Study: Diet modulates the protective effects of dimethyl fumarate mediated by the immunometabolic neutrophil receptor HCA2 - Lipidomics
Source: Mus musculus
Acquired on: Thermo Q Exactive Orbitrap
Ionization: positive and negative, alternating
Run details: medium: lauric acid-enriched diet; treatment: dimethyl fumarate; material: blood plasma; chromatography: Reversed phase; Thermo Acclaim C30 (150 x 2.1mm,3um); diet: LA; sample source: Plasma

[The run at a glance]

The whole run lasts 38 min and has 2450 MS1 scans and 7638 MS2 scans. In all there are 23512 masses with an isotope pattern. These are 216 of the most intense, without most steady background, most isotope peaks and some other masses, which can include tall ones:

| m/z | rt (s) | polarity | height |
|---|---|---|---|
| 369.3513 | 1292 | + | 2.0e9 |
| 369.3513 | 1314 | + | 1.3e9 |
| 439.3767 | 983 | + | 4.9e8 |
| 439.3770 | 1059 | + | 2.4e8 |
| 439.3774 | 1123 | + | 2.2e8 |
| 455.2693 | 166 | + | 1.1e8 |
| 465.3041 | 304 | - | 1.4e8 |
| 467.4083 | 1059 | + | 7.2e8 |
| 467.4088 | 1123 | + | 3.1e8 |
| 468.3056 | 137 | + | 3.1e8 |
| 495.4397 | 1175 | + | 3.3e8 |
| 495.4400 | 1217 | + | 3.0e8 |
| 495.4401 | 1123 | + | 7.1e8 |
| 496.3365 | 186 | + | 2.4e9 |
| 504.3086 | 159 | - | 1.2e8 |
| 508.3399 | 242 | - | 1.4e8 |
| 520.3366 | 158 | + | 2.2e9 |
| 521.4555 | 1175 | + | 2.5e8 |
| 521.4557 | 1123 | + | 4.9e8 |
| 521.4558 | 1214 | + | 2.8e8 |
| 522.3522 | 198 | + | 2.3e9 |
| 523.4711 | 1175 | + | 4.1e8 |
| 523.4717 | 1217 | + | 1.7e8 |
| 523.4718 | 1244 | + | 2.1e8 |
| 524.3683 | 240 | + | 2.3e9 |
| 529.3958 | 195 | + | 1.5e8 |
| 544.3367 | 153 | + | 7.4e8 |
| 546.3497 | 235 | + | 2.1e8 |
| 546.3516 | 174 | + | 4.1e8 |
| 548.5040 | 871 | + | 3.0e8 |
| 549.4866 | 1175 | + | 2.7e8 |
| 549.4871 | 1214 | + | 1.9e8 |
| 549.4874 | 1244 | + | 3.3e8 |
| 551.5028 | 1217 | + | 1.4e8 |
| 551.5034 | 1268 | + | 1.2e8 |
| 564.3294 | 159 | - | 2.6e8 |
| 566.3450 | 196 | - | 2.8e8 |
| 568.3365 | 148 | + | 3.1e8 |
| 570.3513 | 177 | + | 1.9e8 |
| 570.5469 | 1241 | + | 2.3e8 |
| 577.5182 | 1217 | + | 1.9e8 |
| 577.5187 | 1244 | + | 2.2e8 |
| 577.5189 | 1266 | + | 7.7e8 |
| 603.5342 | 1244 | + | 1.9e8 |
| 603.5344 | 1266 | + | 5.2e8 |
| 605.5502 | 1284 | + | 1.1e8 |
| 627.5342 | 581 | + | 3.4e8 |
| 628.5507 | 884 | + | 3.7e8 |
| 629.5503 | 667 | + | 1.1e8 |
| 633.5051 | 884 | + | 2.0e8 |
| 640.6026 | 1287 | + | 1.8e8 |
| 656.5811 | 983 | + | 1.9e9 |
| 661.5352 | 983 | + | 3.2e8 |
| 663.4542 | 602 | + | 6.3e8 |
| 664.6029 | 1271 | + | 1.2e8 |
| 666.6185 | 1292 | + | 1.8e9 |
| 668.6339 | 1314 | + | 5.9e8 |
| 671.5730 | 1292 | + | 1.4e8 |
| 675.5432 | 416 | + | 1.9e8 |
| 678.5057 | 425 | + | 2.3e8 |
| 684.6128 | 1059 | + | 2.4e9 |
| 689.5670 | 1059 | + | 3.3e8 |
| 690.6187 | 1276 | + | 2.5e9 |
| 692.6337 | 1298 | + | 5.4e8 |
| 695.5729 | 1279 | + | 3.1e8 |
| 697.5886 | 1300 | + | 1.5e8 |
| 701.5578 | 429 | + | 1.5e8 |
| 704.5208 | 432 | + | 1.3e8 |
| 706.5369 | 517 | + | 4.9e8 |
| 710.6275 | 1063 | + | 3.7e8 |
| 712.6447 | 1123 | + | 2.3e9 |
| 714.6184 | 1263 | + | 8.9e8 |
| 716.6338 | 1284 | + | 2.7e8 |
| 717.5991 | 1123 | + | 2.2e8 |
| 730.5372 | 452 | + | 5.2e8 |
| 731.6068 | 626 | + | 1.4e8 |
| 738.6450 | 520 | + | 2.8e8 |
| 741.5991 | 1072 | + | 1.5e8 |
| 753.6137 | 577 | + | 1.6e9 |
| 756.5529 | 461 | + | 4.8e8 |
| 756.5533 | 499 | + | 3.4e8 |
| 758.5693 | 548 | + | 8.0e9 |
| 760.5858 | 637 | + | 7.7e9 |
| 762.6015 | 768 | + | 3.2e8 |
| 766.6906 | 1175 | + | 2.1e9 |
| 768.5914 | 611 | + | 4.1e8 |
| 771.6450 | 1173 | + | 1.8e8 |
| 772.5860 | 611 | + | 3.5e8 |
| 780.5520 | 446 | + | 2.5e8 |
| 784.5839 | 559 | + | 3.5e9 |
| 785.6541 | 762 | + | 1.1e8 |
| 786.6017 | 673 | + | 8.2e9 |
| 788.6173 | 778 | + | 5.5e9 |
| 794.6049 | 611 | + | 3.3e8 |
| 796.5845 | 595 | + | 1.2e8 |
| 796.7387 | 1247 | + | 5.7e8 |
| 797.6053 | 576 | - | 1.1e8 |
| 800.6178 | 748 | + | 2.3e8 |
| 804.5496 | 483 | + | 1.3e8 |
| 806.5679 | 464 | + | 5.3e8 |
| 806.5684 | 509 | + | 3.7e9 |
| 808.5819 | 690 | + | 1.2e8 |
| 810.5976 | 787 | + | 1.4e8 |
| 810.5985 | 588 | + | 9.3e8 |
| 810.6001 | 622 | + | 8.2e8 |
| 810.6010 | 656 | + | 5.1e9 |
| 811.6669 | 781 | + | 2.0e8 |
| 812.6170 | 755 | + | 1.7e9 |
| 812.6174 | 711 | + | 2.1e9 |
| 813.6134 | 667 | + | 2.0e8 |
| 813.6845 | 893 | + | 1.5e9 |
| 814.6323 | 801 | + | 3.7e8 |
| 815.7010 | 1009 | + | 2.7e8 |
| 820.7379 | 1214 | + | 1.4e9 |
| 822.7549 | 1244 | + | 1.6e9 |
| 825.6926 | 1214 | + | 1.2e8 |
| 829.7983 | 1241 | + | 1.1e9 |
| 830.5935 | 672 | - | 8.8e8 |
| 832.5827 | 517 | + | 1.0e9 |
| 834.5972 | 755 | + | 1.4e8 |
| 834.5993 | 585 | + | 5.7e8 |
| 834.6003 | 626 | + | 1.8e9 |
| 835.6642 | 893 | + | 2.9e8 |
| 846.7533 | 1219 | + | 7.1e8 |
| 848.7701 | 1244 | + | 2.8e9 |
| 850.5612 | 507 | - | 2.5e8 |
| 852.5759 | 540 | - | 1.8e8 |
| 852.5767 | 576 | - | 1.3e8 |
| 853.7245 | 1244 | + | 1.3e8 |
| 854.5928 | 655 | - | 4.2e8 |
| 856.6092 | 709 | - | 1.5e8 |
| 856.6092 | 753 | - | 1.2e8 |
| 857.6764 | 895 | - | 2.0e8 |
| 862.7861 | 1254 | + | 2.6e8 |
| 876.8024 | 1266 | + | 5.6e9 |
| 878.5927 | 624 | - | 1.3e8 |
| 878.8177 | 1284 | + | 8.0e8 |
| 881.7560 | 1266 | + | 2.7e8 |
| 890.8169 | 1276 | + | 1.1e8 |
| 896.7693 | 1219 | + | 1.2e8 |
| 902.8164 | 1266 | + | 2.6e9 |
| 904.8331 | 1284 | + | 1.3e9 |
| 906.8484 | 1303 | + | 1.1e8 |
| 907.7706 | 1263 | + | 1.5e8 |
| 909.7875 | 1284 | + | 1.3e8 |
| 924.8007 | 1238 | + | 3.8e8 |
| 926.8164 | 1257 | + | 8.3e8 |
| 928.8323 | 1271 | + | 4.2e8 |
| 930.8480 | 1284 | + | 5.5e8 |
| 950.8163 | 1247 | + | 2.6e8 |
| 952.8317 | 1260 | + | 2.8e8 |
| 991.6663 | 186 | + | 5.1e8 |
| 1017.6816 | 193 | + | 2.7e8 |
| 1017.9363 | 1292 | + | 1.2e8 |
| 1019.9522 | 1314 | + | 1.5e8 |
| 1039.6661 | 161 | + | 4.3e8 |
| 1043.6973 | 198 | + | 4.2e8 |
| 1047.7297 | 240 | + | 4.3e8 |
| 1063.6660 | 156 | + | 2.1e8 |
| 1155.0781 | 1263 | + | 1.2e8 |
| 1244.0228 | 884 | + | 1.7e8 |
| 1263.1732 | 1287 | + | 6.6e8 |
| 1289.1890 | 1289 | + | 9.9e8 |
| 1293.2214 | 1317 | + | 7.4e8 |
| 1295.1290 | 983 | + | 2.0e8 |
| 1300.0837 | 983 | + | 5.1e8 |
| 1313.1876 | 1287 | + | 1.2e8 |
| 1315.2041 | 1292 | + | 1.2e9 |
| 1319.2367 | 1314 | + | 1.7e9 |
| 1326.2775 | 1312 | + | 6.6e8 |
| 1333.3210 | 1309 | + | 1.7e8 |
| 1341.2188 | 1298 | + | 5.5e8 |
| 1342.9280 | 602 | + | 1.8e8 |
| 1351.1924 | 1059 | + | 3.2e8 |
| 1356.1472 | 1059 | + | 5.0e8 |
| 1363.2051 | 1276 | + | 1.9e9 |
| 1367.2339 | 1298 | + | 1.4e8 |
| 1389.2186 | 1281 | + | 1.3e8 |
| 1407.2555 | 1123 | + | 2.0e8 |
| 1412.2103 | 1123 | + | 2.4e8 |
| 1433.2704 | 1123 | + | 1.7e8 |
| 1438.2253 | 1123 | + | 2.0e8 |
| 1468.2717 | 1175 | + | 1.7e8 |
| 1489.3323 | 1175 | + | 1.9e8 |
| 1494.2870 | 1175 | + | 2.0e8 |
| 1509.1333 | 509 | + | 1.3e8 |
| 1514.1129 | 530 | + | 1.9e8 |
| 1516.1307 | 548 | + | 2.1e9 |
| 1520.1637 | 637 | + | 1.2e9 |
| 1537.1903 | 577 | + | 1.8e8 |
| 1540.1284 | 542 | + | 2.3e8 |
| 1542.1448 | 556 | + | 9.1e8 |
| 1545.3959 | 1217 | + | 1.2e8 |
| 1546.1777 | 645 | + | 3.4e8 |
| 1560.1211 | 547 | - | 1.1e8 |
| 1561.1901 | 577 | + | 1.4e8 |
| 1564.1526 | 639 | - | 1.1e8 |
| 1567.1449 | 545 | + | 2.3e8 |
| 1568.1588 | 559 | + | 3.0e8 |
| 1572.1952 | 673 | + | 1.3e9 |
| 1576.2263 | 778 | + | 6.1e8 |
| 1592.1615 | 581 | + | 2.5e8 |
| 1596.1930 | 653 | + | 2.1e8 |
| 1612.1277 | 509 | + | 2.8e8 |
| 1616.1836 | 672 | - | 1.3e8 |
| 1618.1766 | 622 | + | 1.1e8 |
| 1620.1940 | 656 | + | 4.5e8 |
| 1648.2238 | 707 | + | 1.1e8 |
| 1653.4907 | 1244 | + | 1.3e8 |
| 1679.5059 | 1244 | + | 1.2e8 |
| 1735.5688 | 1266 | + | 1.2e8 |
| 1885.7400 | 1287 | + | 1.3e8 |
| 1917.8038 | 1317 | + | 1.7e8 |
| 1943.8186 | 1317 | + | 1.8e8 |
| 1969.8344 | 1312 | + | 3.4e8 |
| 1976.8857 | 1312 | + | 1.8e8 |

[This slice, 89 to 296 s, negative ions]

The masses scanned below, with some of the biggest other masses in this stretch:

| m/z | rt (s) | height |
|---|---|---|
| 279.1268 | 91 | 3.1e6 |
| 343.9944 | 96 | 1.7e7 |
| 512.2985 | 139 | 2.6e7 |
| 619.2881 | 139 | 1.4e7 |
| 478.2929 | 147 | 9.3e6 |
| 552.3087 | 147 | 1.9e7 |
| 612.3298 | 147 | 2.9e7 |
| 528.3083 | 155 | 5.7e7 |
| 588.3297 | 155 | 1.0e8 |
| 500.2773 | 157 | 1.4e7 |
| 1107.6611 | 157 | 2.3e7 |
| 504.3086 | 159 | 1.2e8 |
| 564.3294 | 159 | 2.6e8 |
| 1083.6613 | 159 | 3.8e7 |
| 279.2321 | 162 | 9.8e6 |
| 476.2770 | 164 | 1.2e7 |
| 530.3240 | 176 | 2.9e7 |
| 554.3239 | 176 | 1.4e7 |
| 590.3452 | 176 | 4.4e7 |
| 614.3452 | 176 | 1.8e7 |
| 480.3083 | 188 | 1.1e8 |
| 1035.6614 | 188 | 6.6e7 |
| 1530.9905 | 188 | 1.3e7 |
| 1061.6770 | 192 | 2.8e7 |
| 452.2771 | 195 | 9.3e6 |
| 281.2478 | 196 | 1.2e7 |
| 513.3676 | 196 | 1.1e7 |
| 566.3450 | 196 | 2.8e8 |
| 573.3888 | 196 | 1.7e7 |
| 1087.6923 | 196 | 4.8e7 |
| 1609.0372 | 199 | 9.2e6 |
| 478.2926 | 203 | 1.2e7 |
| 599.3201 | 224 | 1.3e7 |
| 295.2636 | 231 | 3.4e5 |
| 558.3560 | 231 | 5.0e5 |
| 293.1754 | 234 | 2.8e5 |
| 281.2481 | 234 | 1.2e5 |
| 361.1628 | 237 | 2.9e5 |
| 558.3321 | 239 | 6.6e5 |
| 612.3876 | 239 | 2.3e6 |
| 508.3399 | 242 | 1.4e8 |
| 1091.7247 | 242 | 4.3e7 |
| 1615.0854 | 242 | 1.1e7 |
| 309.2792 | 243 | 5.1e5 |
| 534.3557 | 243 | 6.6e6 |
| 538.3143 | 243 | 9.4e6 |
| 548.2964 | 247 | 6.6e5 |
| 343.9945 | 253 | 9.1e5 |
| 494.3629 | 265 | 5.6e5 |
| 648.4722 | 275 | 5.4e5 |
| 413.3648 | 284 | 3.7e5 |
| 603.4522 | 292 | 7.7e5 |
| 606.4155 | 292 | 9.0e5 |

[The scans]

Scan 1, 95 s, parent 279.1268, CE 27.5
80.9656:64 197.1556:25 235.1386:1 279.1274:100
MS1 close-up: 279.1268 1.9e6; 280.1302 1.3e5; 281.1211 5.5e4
Composition C12H23O5S-; not identified further.
Peak formulas, by exact mass:
m/z 279.1274 C12H23O5S- (precursor)
m/z 197.1556 C12H21O2-
m/z 80.9656 HO3S-

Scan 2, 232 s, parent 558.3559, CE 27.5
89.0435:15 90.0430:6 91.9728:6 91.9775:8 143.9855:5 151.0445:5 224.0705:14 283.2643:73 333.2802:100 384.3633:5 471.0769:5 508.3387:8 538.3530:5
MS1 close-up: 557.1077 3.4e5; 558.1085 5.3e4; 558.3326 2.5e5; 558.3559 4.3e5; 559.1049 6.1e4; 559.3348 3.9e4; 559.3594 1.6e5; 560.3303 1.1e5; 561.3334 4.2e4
Composition C29H53NO7P-; not identified further. Another ion of the same compound would help confirm this.
Peak formulas, by exact mass:
m/z 508.3387 C25H51NO7P-
m/z 384.3633 C27H46N-
m/z 333.2802 C22H37O2-
m/z 283.2643 C18H35O2-
m/z 224.0705 C7H15NO5P-
m/z 143.9855 C4H3NO3P-

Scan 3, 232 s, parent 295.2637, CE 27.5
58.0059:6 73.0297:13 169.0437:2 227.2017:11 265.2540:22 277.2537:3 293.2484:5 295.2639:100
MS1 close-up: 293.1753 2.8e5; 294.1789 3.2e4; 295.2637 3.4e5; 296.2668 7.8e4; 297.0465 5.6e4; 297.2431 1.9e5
Composition C19H35O2-; not identified further.
Peak formulas, by exact mass:
m/z 295.2639 C19H35O2- (precursor)
m/z 277.2537 C19H33O-
m/z 265.2540 C18H33O-
m/z 227.2017 C14H27O2-
m/z 73.0297 C3H5O2-

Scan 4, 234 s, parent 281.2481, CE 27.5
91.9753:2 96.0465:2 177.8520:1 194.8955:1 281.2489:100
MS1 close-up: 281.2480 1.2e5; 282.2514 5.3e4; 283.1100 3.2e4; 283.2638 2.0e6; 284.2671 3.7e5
Best ion formula, uncertain: C18H33O2-.

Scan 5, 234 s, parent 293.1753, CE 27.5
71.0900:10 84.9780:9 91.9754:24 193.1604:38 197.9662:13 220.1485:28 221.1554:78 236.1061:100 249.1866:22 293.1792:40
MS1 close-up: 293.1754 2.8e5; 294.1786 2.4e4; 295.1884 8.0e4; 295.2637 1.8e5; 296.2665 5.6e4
Likely CC(C)(C)C1=CC(O)(CCC(=O)O)C=C(C(C)(C)C)C1=O or a close isomer (C17H26O4, [M-H]-). Class: Prenol lipids.
Peak formulas, by exact mass:
m/z 293.1792 C17H25O4- (precursor)
m/z 249.1866 C16H25O2-
m/z 221.1554 C14H21O2-
m/z 193.1604 C13H21O-
Chance of each structure for C17H26O4 [M-H]-:
CC(C)(C)C1=CC(O)(CCC(=O)O)C=C(C(C)(C)C)C1=O, p=0.43
other, p=0.57

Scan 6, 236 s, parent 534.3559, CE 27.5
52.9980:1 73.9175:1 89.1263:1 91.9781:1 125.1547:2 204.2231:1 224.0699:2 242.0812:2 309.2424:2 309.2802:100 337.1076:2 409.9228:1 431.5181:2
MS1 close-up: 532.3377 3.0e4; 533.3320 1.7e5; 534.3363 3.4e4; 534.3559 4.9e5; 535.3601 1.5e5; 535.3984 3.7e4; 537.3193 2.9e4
Likely formula C27H54NO7P ([M-H]-, ion C27H53NO7P-).
Peak formulas, by exact mass:
m/z 309.2802 C20H37O2-
Chance of each structure for C27H54NO7P [M-H]-:
CCCCCCCCC=CCCCCCCCCCC(=O)OCC(O)COP(=O)(O)OCCN(C)C (in silico), p=0.13
CC(=CC(=O)OCC(O)COP(=O)(O)OCCN(C)C)CCCC(C)CCCC(C)CCCC(C)C (in silico), p=0.04
other, p=0.83

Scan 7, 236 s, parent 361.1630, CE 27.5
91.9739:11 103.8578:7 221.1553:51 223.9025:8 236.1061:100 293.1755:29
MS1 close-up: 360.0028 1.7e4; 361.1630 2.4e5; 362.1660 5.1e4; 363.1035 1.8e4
Comes out with scan 5, and the two masses fit one molecule, C17H26O4, as [M-H]- there and [M-H+HCOONa]- here. [M-H+HCOONa]- of C17H26O4, probably CC(C)(C)C1=CC(O)(CCC(=O)O)C=C(C(C)(C)C)C1=O. Class: Prenol lipids. Another ion of the same compound would help confirm this.
Peak formulas, by exact mass:
m/z 221.1553 C14H21O2- from *C1(O)C=C(C(C)(C)C)C(=O)C(C(C)(C)C)=C1

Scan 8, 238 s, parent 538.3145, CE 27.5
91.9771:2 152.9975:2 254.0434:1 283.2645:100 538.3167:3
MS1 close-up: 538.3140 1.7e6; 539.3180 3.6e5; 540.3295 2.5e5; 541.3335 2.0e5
Likely formula C25H50NO9P ([M-H]-, ion C25H49NO9P-). Class: Glycerophospholipids. This scan alone may not settle the call.
Peak formulas, by exact mass:
m/z 538.3167 C25H49NO9P- (precursor)
m/z 283.2645 C18H35O2-
Chance of each structure for C25H50NO9P [M-H]-:
CCCCCCCCCCCCCCCCCC(=O)OCC(O)COP(=O)(O)OCC(N)C(=O)OC, p=0.18
CCCCCCCCCCCCCCCCCC(=O)OCC(COP(=O)(O)OCC(N)C(=O)O)OC, p=0.04
other, p=0.78

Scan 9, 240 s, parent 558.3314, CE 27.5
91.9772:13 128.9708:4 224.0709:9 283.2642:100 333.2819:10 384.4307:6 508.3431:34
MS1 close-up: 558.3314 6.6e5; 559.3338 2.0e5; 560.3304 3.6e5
Probably LPC 18:0, C26H54NO7P, as [M+Cl]-.
Peak formulas, by exact mass:
m/z 283.2642 C18H35O2-

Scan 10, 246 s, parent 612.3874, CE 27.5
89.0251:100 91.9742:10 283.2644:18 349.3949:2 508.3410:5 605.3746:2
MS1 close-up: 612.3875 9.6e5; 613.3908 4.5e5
Ranked ion formulas (unconfirmed): C29H59NO10P-, score 0.56. If C29H59NO10P-: fragments: 508.3410 C25H51NO7P-, 283.2644 C18H35O2-, 89.0251 C3H5O3-.

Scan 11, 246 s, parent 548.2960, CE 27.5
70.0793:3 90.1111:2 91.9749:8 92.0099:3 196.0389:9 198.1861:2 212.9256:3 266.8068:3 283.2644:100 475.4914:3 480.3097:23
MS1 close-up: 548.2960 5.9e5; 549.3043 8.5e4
Ranked ion formulas (unconfirmed): C26H47NO9P-, score 0.34.

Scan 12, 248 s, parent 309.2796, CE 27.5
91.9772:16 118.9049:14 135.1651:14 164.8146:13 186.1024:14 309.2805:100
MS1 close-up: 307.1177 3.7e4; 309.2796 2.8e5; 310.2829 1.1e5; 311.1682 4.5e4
Elutes with scan 6, which has this ion among its fragments, so it may be a piece formed before the scan. Going by this scan only: Best ion formula, uncertain: C20H37O2-.

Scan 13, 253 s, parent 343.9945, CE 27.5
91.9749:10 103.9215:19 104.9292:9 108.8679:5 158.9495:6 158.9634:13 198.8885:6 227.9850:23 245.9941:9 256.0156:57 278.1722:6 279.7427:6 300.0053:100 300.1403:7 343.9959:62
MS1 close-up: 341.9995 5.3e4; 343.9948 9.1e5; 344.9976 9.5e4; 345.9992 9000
Mass differences fit CO2 to 300.0053. Ranked ion formulas (unconfirmed): C8H12NO10P2-, score 0.83. The first would be C8H13NO10P2 as [M-H]-. If C8H12NO10P2-: peaks explained: 300.0053 C7H12NO8P2-, 256.0156 C6H12NO6P2-, 245.9941 C4H10NO7P2-, 227.9850 C4H8NO6P2-, 158.9634 CH5O5P2-, 158.9495 C4O5P-.

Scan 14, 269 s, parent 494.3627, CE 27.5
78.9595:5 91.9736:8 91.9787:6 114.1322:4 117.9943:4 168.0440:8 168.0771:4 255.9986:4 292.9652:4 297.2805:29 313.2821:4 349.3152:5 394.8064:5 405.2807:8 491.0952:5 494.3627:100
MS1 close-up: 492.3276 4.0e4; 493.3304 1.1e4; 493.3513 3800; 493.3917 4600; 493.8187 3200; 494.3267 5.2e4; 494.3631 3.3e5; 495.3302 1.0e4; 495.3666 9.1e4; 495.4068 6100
Best ion formula, uncertain: C25H53NO6P-.
Peak formulas, by exact mass:
m/z 494.3627 C25H53NO6P- (precursor)
m/z 405.2807 C21H42O5P-
m/z 349.3152 C23H41O2-
m/z 297.2805 C19H37O2-
m/z 168.0440 C4H11NO4P-
m/z 78.9595 O3P-
Chance of each structure for C25H54NO6P [M-H]-:
CCCCCCCCCCCCCCCCCCOCC(O)COP(=O)(O)OCCN(C)C, p=0.16
other, p=0.84

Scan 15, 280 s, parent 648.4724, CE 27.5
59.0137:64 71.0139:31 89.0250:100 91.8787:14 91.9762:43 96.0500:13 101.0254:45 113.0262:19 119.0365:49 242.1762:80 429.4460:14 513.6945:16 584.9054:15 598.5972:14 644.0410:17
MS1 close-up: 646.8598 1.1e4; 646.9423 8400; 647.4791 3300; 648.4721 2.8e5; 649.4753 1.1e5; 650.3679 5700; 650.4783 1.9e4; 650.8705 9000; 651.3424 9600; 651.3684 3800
Low-mass fragments fit 101.0254 C4H5O3-, 89.0250 C3H5O3-, 71.0139 C3H3O2-, 59.0137 C2H3O2-. Ranked ion formulas (unconfirmed): C34H66NO10-, score 0.30.

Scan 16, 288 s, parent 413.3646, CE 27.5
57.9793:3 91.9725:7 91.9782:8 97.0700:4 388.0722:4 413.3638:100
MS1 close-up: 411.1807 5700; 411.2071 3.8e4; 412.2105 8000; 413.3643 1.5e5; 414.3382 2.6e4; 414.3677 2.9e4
Best ion formula, uncertain: C25H49O4-.

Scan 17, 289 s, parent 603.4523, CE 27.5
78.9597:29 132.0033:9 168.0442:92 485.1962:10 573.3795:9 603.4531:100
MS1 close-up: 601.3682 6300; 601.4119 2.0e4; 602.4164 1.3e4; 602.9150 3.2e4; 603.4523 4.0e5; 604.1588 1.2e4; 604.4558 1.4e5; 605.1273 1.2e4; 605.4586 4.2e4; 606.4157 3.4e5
Likely formula C32H65N2O6P ([M-H]-, ion C32H64N2O6P-).
Peak formulas, by exact mass:
m/z 603.4531 C32H64N2O6P- (precursor)
m/z 168.0442 C4H11NO4P-
m/z 78.9597 O3P-
Chance of each structure for C32H65N2O6P [M-H]-:
CCCCCCCCCCCCCCC=CC(O)C(NC(=O)CCCCCCCCC)OP(=O)(O)OCCN(C)C, p=0.27
other, p=0.73

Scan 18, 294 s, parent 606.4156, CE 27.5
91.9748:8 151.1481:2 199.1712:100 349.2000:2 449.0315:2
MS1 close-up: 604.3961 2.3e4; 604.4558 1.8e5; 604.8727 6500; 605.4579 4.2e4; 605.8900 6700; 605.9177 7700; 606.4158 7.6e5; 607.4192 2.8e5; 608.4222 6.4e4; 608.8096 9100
Probably PE 26:0, C31H62NO8P, as [M-H]-.
Peak formulas, by exact mass:
m/z 199.1712 C12H23O2-

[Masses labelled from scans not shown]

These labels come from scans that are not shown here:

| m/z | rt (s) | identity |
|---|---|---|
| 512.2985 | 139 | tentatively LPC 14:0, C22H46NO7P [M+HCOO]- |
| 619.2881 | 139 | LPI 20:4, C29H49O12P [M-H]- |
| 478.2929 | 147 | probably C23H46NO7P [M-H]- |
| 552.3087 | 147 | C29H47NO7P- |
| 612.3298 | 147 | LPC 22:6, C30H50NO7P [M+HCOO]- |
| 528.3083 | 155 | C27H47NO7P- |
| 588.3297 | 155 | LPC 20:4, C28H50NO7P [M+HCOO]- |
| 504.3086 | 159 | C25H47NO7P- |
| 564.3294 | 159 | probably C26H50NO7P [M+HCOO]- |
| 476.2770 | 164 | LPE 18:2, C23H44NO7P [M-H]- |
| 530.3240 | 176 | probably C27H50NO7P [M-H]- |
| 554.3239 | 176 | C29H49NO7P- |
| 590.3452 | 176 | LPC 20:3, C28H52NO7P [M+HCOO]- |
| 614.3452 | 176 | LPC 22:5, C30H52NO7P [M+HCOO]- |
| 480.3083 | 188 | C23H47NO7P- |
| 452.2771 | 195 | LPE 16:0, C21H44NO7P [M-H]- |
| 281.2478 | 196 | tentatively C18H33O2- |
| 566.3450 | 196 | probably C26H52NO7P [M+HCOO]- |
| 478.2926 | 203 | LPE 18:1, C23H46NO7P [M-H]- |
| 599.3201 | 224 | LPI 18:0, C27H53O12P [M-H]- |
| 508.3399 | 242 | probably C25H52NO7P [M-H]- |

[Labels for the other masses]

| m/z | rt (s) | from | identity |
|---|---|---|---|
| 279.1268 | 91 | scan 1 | C12H23O5S- |
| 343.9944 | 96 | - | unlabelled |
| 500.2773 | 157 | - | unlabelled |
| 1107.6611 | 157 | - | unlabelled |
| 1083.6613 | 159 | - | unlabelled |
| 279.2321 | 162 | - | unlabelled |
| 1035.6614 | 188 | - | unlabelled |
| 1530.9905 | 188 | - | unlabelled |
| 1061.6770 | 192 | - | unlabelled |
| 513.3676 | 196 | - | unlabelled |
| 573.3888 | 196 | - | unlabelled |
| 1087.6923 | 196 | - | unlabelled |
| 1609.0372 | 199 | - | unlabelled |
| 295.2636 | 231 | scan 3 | C19H35O2- |
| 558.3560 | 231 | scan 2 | probably C29H53NO7P- |
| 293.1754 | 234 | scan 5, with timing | probably [M-H]- of the molecule that gives 361.1628 (likely CC(C)(C)C1=CC(O)(CCC(=O)O)C=C(C(C)(C)C)C1=O), usually a lab contaminant |
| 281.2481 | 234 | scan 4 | tentatively C18H33O2- |
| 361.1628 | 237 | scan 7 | likely CC(C)(C)C1=CC(O)(CCC(=O)O)C=C(C(C)(C)C)C1=O, C17H26O4 [M-H+HCOONa]-, usually a lab contaminant |
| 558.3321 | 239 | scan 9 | likely LPC 18:0, C26H54NO7P [M+Cl]- |
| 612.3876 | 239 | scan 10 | unlabelled |
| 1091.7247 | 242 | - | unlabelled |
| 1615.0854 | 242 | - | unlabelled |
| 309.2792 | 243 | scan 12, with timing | C20H37O2-, probably an in-source fragment of the molecule that gives 534.3557 (C27H54NO7P) |
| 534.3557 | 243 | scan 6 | probably C27H54NO7P [M-H]- |
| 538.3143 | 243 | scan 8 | probably C25H50NO9P [M-H]- |
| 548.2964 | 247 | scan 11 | unlabelled |
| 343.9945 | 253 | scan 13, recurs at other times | unlabelled (perhaps background, or a peak's tail) |
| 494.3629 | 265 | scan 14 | tentatively C25H53NO6P- |
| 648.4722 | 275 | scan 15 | unlabelled |
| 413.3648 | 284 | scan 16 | tentatively C25H49O4- |
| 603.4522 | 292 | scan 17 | probably C32H65N2O6P [M-H]- |
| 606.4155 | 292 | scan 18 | likely PE 26:0, C31H62NO8P [M-H]- |

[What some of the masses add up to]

- At 237 s, 2 masses probably come from one molecule, likely CC(C)(C)C1=CC(O)(CCC(=O)O)C=C(C(C)(C)C)C1=O (C17H26O4), usually a lab contaminant: 361.1628 [M-H+HCOONa]- and 293.1754 [M-H]-.
- At 243 s, 2 masses probably come from one molecule, C27H54NO7P: 534.3557 [M-H]- and 309.2792 fragment.